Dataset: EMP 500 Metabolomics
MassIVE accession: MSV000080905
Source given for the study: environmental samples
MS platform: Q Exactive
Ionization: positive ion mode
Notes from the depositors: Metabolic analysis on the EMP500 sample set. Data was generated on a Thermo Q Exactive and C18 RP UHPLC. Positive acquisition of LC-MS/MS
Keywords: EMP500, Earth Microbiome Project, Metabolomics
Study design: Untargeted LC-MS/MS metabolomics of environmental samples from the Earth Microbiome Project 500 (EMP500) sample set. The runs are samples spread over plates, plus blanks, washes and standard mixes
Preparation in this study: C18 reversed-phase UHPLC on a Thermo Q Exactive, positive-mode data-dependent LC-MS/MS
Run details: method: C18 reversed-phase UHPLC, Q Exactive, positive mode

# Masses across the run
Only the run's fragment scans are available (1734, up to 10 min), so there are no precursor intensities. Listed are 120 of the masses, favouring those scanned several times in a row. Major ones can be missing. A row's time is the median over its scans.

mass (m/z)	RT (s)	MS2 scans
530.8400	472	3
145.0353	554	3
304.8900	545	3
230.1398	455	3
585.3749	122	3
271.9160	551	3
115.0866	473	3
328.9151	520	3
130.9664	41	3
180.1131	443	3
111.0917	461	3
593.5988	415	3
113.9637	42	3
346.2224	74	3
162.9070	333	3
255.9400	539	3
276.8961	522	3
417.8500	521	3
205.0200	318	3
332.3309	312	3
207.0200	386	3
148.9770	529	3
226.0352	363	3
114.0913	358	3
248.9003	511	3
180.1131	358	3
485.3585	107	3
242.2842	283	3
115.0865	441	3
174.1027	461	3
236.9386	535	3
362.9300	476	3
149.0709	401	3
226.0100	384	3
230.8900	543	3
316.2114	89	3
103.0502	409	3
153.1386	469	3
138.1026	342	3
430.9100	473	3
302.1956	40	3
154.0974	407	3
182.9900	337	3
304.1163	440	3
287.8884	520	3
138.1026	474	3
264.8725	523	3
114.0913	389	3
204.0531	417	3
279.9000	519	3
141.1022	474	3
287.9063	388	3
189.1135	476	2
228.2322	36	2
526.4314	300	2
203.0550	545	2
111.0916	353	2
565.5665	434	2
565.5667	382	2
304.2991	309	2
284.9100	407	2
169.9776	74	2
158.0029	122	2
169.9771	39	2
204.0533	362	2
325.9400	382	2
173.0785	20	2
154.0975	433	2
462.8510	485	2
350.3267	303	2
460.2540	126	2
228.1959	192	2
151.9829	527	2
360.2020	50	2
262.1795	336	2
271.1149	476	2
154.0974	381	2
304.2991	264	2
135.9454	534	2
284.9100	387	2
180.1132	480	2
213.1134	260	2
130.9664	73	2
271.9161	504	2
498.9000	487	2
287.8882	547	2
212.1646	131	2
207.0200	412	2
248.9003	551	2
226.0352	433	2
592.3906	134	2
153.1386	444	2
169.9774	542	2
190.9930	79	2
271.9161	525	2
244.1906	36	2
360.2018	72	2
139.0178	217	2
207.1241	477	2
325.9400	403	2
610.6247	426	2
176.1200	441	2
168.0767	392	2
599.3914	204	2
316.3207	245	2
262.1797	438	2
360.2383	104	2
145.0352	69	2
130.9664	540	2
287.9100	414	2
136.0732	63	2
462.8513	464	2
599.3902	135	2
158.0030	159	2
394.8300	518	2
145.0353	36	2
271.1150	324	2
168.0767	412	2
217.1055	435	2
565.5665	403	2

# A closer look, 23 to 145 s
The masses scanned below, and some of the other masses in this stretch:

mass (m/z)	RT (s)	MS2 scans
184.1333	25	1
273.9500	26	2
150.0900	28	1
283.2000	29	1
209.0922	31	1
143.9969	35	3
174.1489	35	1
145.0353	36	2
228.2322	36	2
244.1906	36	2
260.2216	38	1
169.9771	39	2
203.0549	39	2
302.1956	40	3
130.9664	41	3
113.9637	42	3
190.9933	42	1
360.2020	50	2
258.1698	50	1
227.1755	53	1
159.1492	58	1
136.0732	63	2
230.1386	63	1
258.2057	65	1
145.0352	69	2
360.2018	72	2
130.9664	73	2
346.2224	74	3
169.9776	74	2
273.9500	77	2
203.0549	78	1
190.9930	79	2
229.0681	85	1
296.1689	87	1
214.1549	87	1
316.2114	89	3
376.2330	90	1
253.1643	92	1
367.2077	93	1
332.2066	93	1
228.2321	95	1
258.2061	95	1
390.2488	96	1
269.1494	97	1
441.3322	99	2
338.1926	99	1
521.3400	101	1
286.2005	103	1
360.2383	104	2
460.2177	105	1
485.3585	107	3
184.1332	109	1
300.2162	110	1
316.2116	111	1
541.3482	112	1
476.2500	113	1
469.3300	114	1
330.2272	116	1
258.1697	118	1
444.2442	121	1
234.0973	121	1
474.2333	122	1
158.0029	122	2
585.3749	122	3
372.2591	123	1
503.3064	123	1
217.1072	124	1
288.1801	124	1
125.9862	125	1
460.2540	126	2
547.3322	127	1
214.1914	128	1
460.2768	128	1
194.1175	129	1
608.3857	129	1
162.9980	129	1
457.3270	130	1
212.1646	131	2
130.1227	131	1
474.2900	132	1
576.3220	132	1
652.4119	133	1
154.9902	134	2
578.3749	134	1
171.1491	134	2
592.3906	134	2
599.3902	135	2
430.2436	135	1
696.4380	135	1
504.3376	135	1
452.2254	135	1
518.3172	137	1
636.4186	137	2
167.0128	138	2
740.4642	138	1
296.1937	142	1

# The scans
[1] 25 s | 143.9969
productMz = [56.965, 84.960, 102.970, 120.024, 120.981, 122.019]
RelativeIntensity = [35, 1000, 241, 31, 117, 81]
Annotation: Reads as inorganic or metal-containing ion.

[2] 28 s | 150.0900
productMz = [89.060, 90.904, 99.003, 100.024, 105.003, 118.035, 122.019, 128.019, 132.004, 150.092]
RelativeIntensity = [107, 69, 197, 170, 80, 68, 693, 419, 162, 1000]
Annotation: Ion formula probably C9H12NO+. Some main peaks are unassigned, so the spectrum may be mixed.

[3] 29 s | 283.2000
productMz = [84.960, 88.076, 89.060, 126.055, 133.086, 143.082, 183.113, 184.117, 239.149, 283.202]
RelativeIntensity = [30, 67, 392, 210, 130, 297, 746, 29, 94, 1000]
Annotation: Likely formula C15H26N2O3 ([M+H]+, ion C15H27N2O3+).
Structure candidates for C15H26N2O3 [M+H]+, most likely first: CC1(C)CC(O)CC(C)(C)N1CCN1C(=O)CCC1=O (in silico) (14%); something else (86%)
Peak formulas, by exact mass: 88.076 C4H10NO+; 126.055 C6H8NO2+; 143.082 C6H11N2O2+; 183.113 C9H15N2O2+; 283.202 precursor

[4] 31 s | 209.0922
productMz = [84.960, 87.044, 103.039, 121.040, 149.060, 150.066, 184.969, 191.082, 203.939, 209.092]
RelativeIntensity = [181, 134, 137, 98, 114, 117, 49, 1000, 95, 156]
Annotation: Ion formula probably C10H13N2O3+.
Peak formulas, by exact mass: 87.044 C4H7O2+; 103.039 C4H7O3+; 121.040 C6H5N2O+; 149.060 C9H9O2+; 191.082 C10H11N2O2+; 209.092 precursor

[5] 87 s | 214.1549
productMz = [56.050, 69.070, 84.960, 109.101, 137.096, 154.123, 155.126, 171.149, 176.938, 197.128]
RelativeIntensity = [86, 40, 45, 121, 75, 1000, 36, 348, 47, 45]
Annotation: Ion formula probably C10H20N3O2+.
Structure candidates for C10H19N3O2 [M+H]+, most likely first: 2-[1-(aminomethyl)cyclohexyl]-N-carbamoylacetamide, NCC1(CC(=O)NC(N)=O)CCCCC1 (12%); 6-[(4S,5R)-5-methyl-2-oxoimidazolidin-4-yl]hexanamide, CC1NC(=O)NC1CCCCCC(N)=O (7%); something else (81%)
Peak formulas, by exact mass: 56.050 C3H6N+; 69.070 C5H9+; 109.101 C8H13+; 137.096 C9H13O+; 154.123 C9H16NO+; 171.149 C9H19N2O+; 197.128 C10H17N2O2+

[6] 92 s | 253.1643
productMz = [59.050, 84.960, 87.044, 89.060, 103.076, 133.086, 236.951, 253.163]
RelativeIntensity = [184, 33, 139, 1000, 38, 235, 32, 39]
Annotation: Likely formula C11H24O6 ([M+H]+, ion C11H25O6+). Likely class: Organooxygen compounds.
Structure candidates for C11H24O6 [M+H]+, most likely first: CC(CO)OCCOCCOCCOCCO (in silico) (11%); something else (89%)
Peak formulas, by exact mass: 59.050 C3H7O+; 87.044 C4H7O2+; 89.060 C4H9O2+; 133.086 C6H13O3+; 253.163 precursor

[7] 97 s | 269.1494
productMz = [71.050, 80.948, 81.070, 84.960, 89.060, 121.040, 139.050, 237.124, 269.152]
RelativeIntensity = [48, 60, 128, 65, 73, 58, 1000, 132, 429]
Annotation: Likely formula C13H20N2O4 ([M+H]+, ion C13H21N2O4+).
Peak formulas, by exact mass: 71.050 C4H7O+; 81.070 C6H9+; 89.060 C4H9O2+; 121.040 C6H5N2O+; 139.050 C6H7N2O2+; 237.124 C12H17N2O3+; 269.152 precursor

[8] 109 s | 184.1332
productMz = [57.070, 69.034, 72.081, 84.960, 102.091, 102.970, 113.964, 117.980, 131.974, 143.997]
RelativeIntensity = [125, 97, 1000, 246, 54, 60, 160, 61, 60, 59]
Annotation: The ion is C10H18NO2+. Likely class: Carboxylic acids and derivatives.
Peak formulas, by exact mass: 57.070 C4H9+; 69.034 C4H5O+; 72.081 C4H10N+; 102.091 C5H12NO+

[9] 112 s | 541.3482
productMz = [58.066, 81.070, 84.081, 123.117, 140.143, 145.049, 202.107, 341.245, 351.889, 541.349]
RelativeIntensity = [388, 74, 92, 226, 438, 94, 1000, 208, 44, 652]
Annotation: Likely formula C28H48N2O8 ([M+H]+, ion C28H49N2O8+).
Structure candidates for C28H48N2O8 [M+H]+, most likely first: CC1(C)CC(OC(=O)CCC(=O)OCCOC(=O)CCC(=O)OC2CC(C)(C)NC(C)(C)C2)CC(C)(C)N1 (in silico) (16%); something else (84%)
Peak formulas, by exact mass: 58.066 C3H8N+; 81.070 C6H9+; 84.081 C5H10N+; 123.117 C9H15+; 140.143 C9H18N+; 145.049 C6H9O4+; 202.107 C9H16NO4+; 341.245 C18H33N2O4+; 541.349 precursor

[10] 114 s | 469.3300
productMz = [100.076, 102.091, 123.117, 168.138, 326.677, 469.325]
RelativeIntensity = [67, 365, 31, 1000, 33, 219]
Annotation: Small ions: 100.076 C5H10NO+. Formula candidates: C22H49N2O6S+, score 0.21.

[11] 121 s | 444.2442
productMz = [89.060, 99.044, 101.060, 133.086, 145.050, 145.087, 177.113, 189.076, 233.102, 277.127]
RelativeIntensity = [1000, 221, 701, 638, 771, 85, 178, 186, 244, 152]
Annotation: Likely formula C18H34O11 ([M+NH4]+, ion C18H38NO11+).
Structure candidates for C18H34O11 [M+NH4]+, most likely first: O=C(O)CCC(=O)OCCOCCOCCOCCOCCOCCOCCO (in silico) (15%); something else (85%)
Peak formulas, by exact mass: 89.060 C4H9O2+; 99.044 C5H7O2+; 101.060 C5H9O2+; 133.086 C6H13O3+; 145.050 C6H9O4+; 145.087 C7H13O3+; 177.113 C8H17O4+; 189.076 C8H13O5+; 233.102 C10H17O6+

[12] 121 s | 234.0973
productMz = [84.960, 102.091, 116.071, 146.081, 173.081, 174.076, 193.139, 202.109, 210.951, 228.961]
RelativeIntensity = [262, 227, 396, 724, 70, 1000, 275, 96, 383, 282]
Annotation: The ion is C9H16NO6+. Likely class: Carboxylic acids and derivatives.
Peak formulas, by exact mass: 102.091 C5H12NO+; 116.071 C5H10NO2+; 146.081 C6H12NO3+; 173.081 C8H13O4+; 174.076 C7H12NO4+

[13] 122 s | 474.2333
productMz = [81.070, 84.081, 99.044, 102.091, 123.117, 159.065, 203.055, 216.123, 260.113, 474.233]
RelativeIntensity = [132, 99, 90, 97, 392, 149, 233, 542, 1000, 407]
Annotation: Ion formula probably C22H36NO10+.
Peak formulas, by exact mass: 81.070 C6H9+; 84.081 C5H10N+; 99.044 C5H7O2+; 102.091 C5H12NO+; 123.117 C9H15+; 159.065 C7H11O4+; 203.055 C8H11O6+; 216.123 C10H18NO4+; 260.113 C11H18NO6+; 474.233 precursor

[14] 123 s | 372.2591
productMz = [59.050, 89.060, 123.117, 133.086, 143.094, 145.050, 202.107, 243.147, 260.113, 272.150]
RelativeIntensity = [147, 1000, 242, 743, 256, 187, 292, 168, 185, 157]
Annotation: Ion formula probably C16H38NO8+. Another ion of the same compound would help confirm this.
Peak formulas, by exact mass: 59.050 C3H7O+; 89.060 C4H9O2+; 123.117 C9H15+; 133.086 C6H13O3+; 145.050 C6H9O4+; 202.107 C9H16NO4+

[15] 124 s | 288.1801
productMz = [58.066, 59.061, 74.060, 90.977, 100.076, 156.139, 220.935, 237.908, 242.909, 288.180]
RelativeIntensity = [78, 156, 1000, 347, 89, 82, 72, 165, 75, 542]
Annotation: Ion formula probably C14H26NO5+. A better scan would help confirm this.
Peak formulas, by exact mass: 156.139 C9H18NO+; 288.180 precursor

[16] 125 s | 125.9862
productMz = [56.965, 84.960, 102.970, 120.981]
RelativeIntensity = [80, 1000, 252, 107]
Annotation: Likely calcium adduct ion: CaC3H4NO2+.

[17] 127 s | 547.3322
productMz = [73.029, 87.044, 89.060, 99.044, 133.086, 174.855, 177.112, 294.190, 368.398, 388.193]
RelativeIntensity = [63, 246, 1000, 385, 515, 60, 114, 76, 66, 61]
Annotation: Likely dodecaethylene glycol, OCCOCCOCCOCCOCCOCCOCCOCCOCCOCCOCCOCCO (C24H50O13, [M+H]+).
Structure candidates for C24H50O13 [M+H]+, most likely first: dodecaethylene glycol, OCCOCCOCCOCCOCCOCCOCCOCCOCCOCCOCCOCCO (80%); something else (20%)
Peak formulas, by exact mass: 73.029 C3H5O2+; 87.044 C4H7O2+; 89.060 C4H9O2+ (*CCOCCO); 99.044 C5H7O2+; 133.086 C6H13O3+ (*CCOCCOCCO); 177.112 C8H17O4+ (*CCOCCOCCOCCO)

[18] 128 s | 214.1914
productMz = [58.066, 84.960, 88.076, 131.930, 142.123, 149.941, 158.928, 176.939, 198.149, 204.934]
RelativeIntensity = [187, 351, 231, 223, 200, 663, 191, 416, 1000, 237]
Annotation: Ion formula probably C11H24N3O+. Another ion of the same compound would help confirm this. Some main peaks are unassigned, so the spectrum may be mixed.

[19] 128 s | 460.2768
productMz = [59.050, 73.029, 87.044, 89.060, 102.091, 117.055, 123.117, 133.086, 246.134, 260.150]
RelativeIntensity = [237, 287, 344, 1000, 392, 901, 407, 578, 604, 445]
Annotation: Ion formula probably C19H42NO11+.
Peak formulas, by exact mass: 59.050 C3H7O+; 73.029 C3H5O2+; 87.044 C4H7O2+; 89.060 C4H9O2+; 117.055 C5H9O3+; 123.117 C9H15+; 133.086 C6H13O3+; 246.134 C11H20NO5+

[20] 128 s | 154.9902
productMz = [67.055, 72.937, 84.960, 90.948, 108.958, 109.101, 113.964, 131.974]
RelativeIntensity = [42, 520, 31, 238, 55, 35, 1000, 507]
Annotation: Reads as inorganic or metal-containing ion.

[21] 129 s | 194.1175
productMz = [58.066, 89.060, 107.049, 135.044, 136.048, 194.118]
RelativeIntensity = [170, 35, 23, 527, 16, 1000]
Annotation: Likely formula C11H16NO2 ([M]+, ion C11H16NO2+).
Structure candidates for C11H16NO2 [M]+, most likely first: (4-carboxyphenyl)methyl-trimethylazanium, C[N+](C)(C)Cc1ccc(C(=O)O)cc1 (57%); (3-carboxyphenyl)methyl-trimethylazanium, C[N+](C)(C)Cc1cccc(C(=O)O)c1 (6%); something else (37%)
Peak formulas, by exact mass: 58.066 C3H8N+; 107.049 C7H7O+; 135.044 C8H7O2+; 194.118 precursor

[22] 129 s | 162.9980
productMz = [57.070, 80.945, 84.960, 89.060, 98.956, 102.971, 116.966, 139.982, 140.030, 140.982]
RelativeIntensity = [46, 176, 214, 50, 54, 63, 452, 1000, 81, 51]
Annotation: Reads as inorganic or metal-containing ion.

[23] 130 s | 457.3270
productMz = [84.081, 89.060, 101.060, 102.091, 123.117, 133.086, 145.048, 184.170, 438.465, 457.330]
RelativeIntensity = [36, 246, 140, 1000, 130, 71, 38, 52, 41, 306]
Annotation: Ion formula probably C24H45N2O6+.
Peak formulas, by exact mass: 101.060 C5H9O2+; 102.091 C5H12NO+; 123.117 C9H15+; 184.170 C11H22NO+; 457.330 precursor

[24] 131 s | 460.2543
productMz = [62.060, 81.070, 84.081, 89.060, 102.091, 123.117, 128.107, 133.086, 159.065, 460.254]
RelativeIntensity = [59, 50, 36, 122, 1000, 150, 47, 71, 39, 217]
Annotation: Ion formula probably C22H38NO9+. A better scan would help confirm this.
Peak formulas, by exact mass: 62.060 C2H8NO+; 81.070 C6H9+; 89.060 C4H9O2+; 102.091 C5H12NO+; 123.117 C9H15+; 128.107 C7H14NO+; 133.086 C6H13O3+; 460.254 precursor

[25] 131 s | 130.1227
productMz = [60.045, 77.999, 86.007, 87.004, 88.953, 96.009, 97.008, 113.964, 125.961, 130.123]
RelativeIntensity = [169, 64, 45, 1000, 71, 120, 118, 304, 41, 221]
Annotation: Ion formula probably C7H16NO+. Some main peaks are unassigned, so the spectrum may be mixed.

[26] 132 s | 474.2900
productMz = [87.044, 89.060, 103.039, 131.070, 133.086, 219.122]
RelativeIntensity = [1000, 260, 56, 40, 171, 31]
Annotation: Likely formula C20H40O11 ([M+NH4]+, ion C20H44NO11+). Likely class: Organooxygen compounds.
Structure candidates for C20H40O11 [M+NH4]+, most likely first: CC(=O)OCCOCCOCCOCCOCCOCCOCCOCCOCCO (in silico) (23%); something else (77%)
Peak formulas, by exact mass: 87.044 C4H7O2+; 89.060 C4H9O2+; 103.039 C4H7O3+; 133.086 C6H13O3+

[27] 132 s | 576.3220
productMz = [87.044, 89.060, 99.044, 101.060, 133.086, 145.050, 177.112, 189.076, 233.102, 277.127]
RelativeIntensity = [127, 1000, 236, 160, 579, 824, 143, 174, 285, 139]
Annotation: Likely formula C24H46O14 ([M+NH4]+, ion C24H50NO14+).
Structure candidates for C24H46O14 [M+NH4]+, most likely first: O=C(O)CCC(=O)OCCOCCOCCOCCOCCOCCOCCOCCOCCOCCO (in silico) (16%); something else (84%)
Peak formulas, by exact mass: 87.044 C4H7O2+; 89.060 C4H9O2+; 99.044 C5H7O2+; 101.060 C5H9O2+; 133.086 C6H13O3+; 145.050 C6H9O4+; 177.112 C8H17O4+; 189.076 C8H13O5+; 233.102 C10H17O6+; 277.127 C12H21O7+

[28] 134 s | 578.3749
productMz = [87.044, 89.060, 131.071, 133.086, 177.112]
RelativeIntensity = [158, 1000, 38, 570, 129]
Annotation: Likely formula C25H52O13 ([M+NH4]+, ion C25H56NO13+).
Structure candidates for C25H52O13 [M+NH4]+, most likely first: COCCOCCOCCOCCOCCOCCOCCOCCOCCOCCOCCOCCO (19%); CC(O)COCCOCCOCCOCCOCCOCCOCCOCCOCCOCCOCCO (11%); something else (70%)
Peak formulas, by exact mass: 87.044 C4H7O2+; 89.060 C4H9O2+; 133.086 C6H13O3+; 177.112 C8H17O4+

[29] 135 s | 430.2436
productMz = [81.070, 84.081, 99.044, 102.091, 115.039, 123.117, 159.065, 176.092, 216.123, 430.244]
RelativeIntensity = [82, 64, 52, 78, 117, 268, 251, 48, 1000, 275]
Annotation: Likely COC(=O)CCC(=O)OCCN1C(C)(C)CC(OC(=O)CCC(=O)OC)CC1(C)C (C21H35NO8, [M+H]+).
Structure candidates for C21H35NO8 [M+H]+, most likely first: COC(=O)CCC(=O)OCCN1C(C)(C)CC(OC(=O)CCC(=O)OC)CC1(C)C (78%); something else (22%)
Peak formulas, by exact mass: 81.070 C6H9+; 84.081 C5H10N+ tetrahydropyridinium (piperidine type); 99.044 C5H7O2+; 102.091 C5H12NO+; 115.039 C5H7O3+ (*C(=O)CCC(=O)OC); 123.117 C9H15+; 159.065 C7H11O4+ (*CCOC(=O)CCC(=O)OC); 176.092 C7H14NO4+; 216.123 C10H18NO4+; 430.244 precursor

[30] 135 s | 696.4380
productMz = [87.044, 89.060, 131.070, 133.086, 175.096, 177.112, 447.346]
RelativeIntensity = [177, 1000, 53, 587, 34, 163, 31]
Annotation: Likely HO-PEG15-OH, OCCOCCOCCOCCOCCOCCOCCOCCOCCOCCOCCOCCOCCOCCOCCO (C30H62O16, [M+NH4]+). Likely class: Organooxygen compounds.
Structure candidates for C30H62O16 [M+NH4]+, most likely first: HO-PEG15-OH, OCCOCCOCCOCCOCCOCCOCCOCCOCCOCCOCCOCCOCCOCCOCCO (89%); something else (11%)
Peak formulas, by exact mass: 87.044 C4H7O2+; 89.060 C4H9O2+ (*CCOCCO); 131.070 C6H11O3+; 133.086 C6H13O3+ (*CCOCCOCCO); 177.112 C8H17O4+ (*CCOCCOCCOCCO)

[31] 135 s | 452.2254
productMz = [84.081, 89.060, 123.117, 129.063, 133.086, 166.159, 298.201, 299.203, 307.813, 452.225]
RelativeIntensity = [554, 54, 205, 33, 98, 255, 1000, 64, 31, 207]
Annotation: Comes out with scan 29, and the two masses fit one molecule, C21H35NO8, as [M+H]+ there and [M+Na]+ here. [M+Na]+ of C21H35NO8; best candidate, uncertain: COC(=O)CCC(=O)OCCN1C(C)(C)CC(OC(=O)CCC(=O)OC)CC1(C)C.
Structure candidates for C21H35NO8 [M+Na]+, most likely first: COC(=O)CCC(=O)OCCN1C(C)(C)CC(OC(=O)CCC(=O)OC)CC1(C)C (51%); something else (49%)
Peak formulas, by exact mass: 84.081 C5H10N+; 89.060 C4H9O2+; 123.117 C9H15+; 133.086 C6H13O3+; 166.159 C11H20N+; 452.225 precursor

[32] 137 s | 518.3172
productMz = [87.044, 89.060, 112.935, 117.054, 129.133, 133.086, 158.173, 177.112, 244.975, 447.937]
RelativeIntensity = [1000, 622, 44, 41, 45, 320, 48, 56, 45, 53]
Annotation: Likely formula C22H44O12 ([M+NH4]+, ion C22H48NO12+). Likely class: Carboxylic acids and derivatives.
Structure candidates for C22H44O12 [M+NH4]+, most likely first: CC(=O)OCCOCCOCCOCCOCCOCCOCCOCCOCCOCCO (in silico) (21%); COC(=O)CCOCCOCCOCCOCCOCCOCCOCCOCCOCCO (3%); something else (76%)
Peak formulas, by exact mass: 87.044 C4H7O2+; 89.060 C4H9O2+; 117.054 C5H9O3+; 133.086 C6H13O3+; 177.112 C8H17O4+

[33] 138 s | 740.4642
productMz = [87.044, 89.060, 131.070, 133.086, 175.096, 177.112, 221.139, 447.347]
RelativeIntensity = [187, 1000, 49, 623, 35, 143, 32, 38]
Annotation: Likely HO-PEG16-OH, OCCOCCOCCOCCOCCOCCOCCOCCOCCOCCOCCOCCOCCOCCOCCOCCO (C32H66O17, [M+NH4]+).
Structure candidates for C32H66O17 [M+NH4]+, most likely first: HO-PEG16-OH, OCCOCCOCCOCCOCCOCCOCCOCCOCCOCCOCCOCCOCCOCCOCCOCCO (84%); something else (16%)
Peak formulas, by exact mass: 87.044 C4H7O2+; 89.060 C4H9O2+ (*CCOCCO); 131.070 C6H11O3+; 133.086 C6H13O3+ (*CCOCCOCCO); 177.112 C8H17O4+ (*CCOCCOCCOCCO)

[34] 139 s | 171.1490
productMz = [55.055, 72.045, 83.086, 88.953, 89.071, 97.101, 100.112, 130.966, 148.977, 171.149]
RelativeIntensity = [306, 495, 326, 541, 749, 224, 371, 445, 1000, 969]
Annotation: Likely formula C9H18N2O ([M+H]+, ion C9H19N2O+).

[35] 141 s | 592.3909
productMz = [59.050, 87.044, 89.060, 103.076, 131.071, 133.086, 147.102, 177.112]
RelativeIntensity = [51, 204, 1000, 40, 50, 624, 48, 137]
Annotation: Likely formula C26H54O13 ([M+NH4]+, ion C26H58NO13+). Likely class: Organooxygen compounds.
Structure candidates for C26H54O13 [M+NH4]+, most likely first: CCOCCOCCOCCOCCOCCOCCOCCOCCOCCOCCOCCOCCO (43%); OCCOCCOCCOCCOCCOCCCCOCCOCCOCCOCCOCCOCCO (5%); something else (52%)
Peak formulas, by exact mass: 59.050 C3H7O+; 87.044 C4H7O2+; 89.060 C4H9O2+; 103.076 C5H11O2+; 131.071 C6H11O3+; 133.086 C6H13O3+; 147.102 C7H15O3+; 177.112 C8H17O4+

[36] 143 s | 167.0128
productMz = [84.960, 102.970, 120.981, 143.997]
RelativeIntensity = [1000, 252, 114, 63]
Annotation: Likely calcium adduct ion: CaC5H7N2O2+.

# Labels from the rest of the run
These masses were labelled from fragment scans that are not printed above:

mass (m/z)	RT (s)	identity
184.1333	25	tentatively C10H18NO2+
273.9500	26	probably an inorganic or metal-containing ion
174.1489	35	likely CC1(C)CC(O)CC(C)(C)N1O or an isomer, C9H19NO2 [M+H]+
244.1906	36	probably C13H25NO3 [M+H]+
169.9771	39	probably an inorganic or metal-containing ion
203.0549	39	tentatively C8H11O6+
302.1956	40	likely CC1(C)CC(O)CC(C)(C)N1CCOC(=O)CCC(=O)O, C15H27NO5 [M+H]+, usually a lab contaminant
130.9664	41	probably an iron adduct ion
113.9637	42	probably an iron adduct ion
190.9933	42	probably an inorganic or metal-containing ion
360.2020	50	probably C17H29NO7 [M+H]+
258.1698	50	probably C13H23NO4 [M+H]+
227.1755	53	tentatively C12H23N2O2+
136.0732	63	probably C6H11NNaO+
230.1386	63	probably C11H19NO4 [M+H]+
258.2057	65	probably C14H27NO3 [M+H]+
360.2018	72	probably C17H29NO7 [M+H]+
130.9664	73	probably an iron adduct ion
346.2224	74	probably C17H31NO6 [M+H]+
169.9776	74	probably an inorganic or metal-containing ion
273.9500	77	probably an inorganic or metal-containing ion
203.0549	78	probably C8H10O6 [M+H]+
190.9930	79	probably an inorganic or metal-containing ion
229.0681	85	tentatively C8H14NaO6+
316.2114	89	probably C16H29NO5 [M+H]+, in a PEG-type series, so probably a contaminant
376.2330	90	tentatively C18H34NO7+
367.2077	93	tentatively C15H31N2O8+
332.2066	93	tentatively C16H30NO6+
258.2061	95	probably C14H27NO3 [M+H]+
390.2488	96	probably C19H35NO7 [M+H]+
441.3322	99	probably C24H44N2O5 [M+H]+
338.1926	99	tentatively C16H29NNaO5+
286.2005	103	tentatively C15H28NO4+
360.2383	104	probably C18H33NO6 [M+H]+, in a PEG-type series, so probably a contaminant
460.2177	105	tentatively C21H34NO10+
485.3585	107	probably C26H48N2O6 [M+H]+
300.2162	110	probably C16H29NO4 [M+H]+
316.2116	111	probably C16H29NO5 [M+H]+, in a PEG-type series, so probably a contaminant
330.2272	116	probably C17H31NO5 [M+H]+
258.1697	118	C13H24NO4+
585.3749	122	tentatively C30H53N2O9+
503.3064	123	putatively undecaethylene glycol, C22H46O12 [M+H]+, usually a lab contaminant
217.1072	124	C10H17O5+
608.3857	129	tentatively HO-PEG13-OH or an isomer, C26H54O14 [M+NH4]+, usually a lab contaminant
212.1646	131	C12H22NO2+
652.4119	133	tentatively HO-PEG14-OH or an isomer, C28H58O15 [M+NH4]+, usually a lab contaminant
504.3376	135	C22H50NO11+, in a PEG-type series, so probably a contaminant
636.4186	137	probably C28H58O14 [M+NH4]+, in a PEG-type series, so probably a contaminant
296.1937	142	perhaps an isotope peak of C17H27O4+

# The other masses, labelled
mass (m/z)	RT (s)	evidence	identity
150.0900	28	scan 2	tentatively C9H12NO+ (the spectrum may be mixed)
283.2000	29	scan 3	probably C15H26N2O3 [M+H]+
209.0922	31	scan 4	tentatively C10H13N2O3+
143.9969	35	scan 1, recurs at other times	probably an inorganic or metal-containing ion (perhaps background, or a peak's tail)
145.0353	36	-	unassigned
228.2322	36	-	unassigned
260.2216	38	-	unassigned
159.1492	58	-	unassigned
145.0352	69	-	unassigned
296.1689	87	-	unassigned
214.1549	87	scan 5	tentatively C10H20N3O2+
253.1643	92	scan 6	probably C11H24O6 [M+H]+
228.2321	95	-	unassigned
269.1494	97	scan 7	probably C13H20N2O4 [M+H]+
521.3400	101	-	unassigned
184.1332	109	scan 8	C10H18NO2+, in a PEG-type series, so probably a contaminant
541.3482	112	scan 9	probably C28H48N2O8 [M+H]+
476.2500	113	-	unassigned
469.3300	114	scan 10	unassigned
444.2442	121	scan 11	probably C18H34O11 [M+NH4]+
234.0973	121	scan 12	C9H16NO6+
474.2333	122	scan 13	tentatively C22H36NO10+
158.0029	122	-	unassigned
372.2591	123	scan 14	tentatively C16H38NO8+, in a PEG-type series, so probably a contaminant
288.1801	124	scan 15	tentatively C14H26NO5+
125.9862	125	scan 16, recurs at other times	probably a calcium adduct ion (perhaps background, or a peak's tail)
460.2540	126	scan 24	tentatively C22H38NO9+
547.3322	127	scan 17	likely dodecaethylene glycol, C24H50O13 [M+H]+, usually a lab contaminant
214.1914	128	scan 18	tentatively C11H24N3O+ (the spectrum may be mixed)
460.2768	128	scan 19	tentatively C19H42NO11+
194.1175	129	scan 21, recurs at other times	probably C11H16NO2 [M]+ (perhaps background, or a peak's tail)
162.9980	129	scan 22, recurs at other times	probably an inorganic or metal-containing ion (perhaps background, or a peak's tail)
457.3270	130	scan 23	tentatively C24H45N2O6+
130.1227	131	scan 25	tentatively C7H16NO+ (the spectrum may be mixed)
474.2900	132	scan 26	probably C20H40O11 [M+NH4]+
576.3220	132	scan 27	probably C24H46O14 [M+NH4]+
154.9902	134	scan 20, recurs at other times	probably an inorganic or metal-containing ion (perhaps background, or a peak's tail)
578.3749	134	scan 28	probably C25H52O13 [M+NH4]+
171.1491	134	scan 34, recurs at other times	probably C9H18N2O [M+H]+ (perhaps background, or a peak's tail)
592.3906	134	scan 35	probably C26H54O13 [M+NH4]+, in a PEG-type series, so probably a contaminant
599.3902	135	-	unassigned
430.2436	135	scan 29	likely COC(=O)CCC(=O)OCCN1C(C)(C)CC(OC(=O)CCC(=O)OC)CC1(C)C, C21H35NO8 [M+H]+, usually a lab contaminant
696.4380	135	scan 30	likely HO-PEG15-OH, C30H62O16 [M+NH4]+, usually a lab contaminant
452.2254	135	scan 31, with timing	probably [M+Na]+ of the molecule that gives 430.2436 (C21H35NO8), usually a lab contaminant
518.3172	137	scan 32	probably C22H44O12 [M+NH4]+
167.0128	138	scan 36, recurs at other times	probably a calcium adduct ion (perhaps background, or a peak's tail)
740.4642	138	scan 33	likely HO-PEG16-OH, C32H66O17 [M+NH4]+, usually a lab contaminant

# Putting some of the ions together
- At 135 s, 2 masses probably come from one molecule, likely COC(=O)CCC(=O)OCCN1C(C)(C)CC(OC(=O)CCC(=O)OC)CC1(C)C (C21H35NO8), usually a lab contaminant: 430.2436 [M+H]+ and 452.2254 [M+Na]+.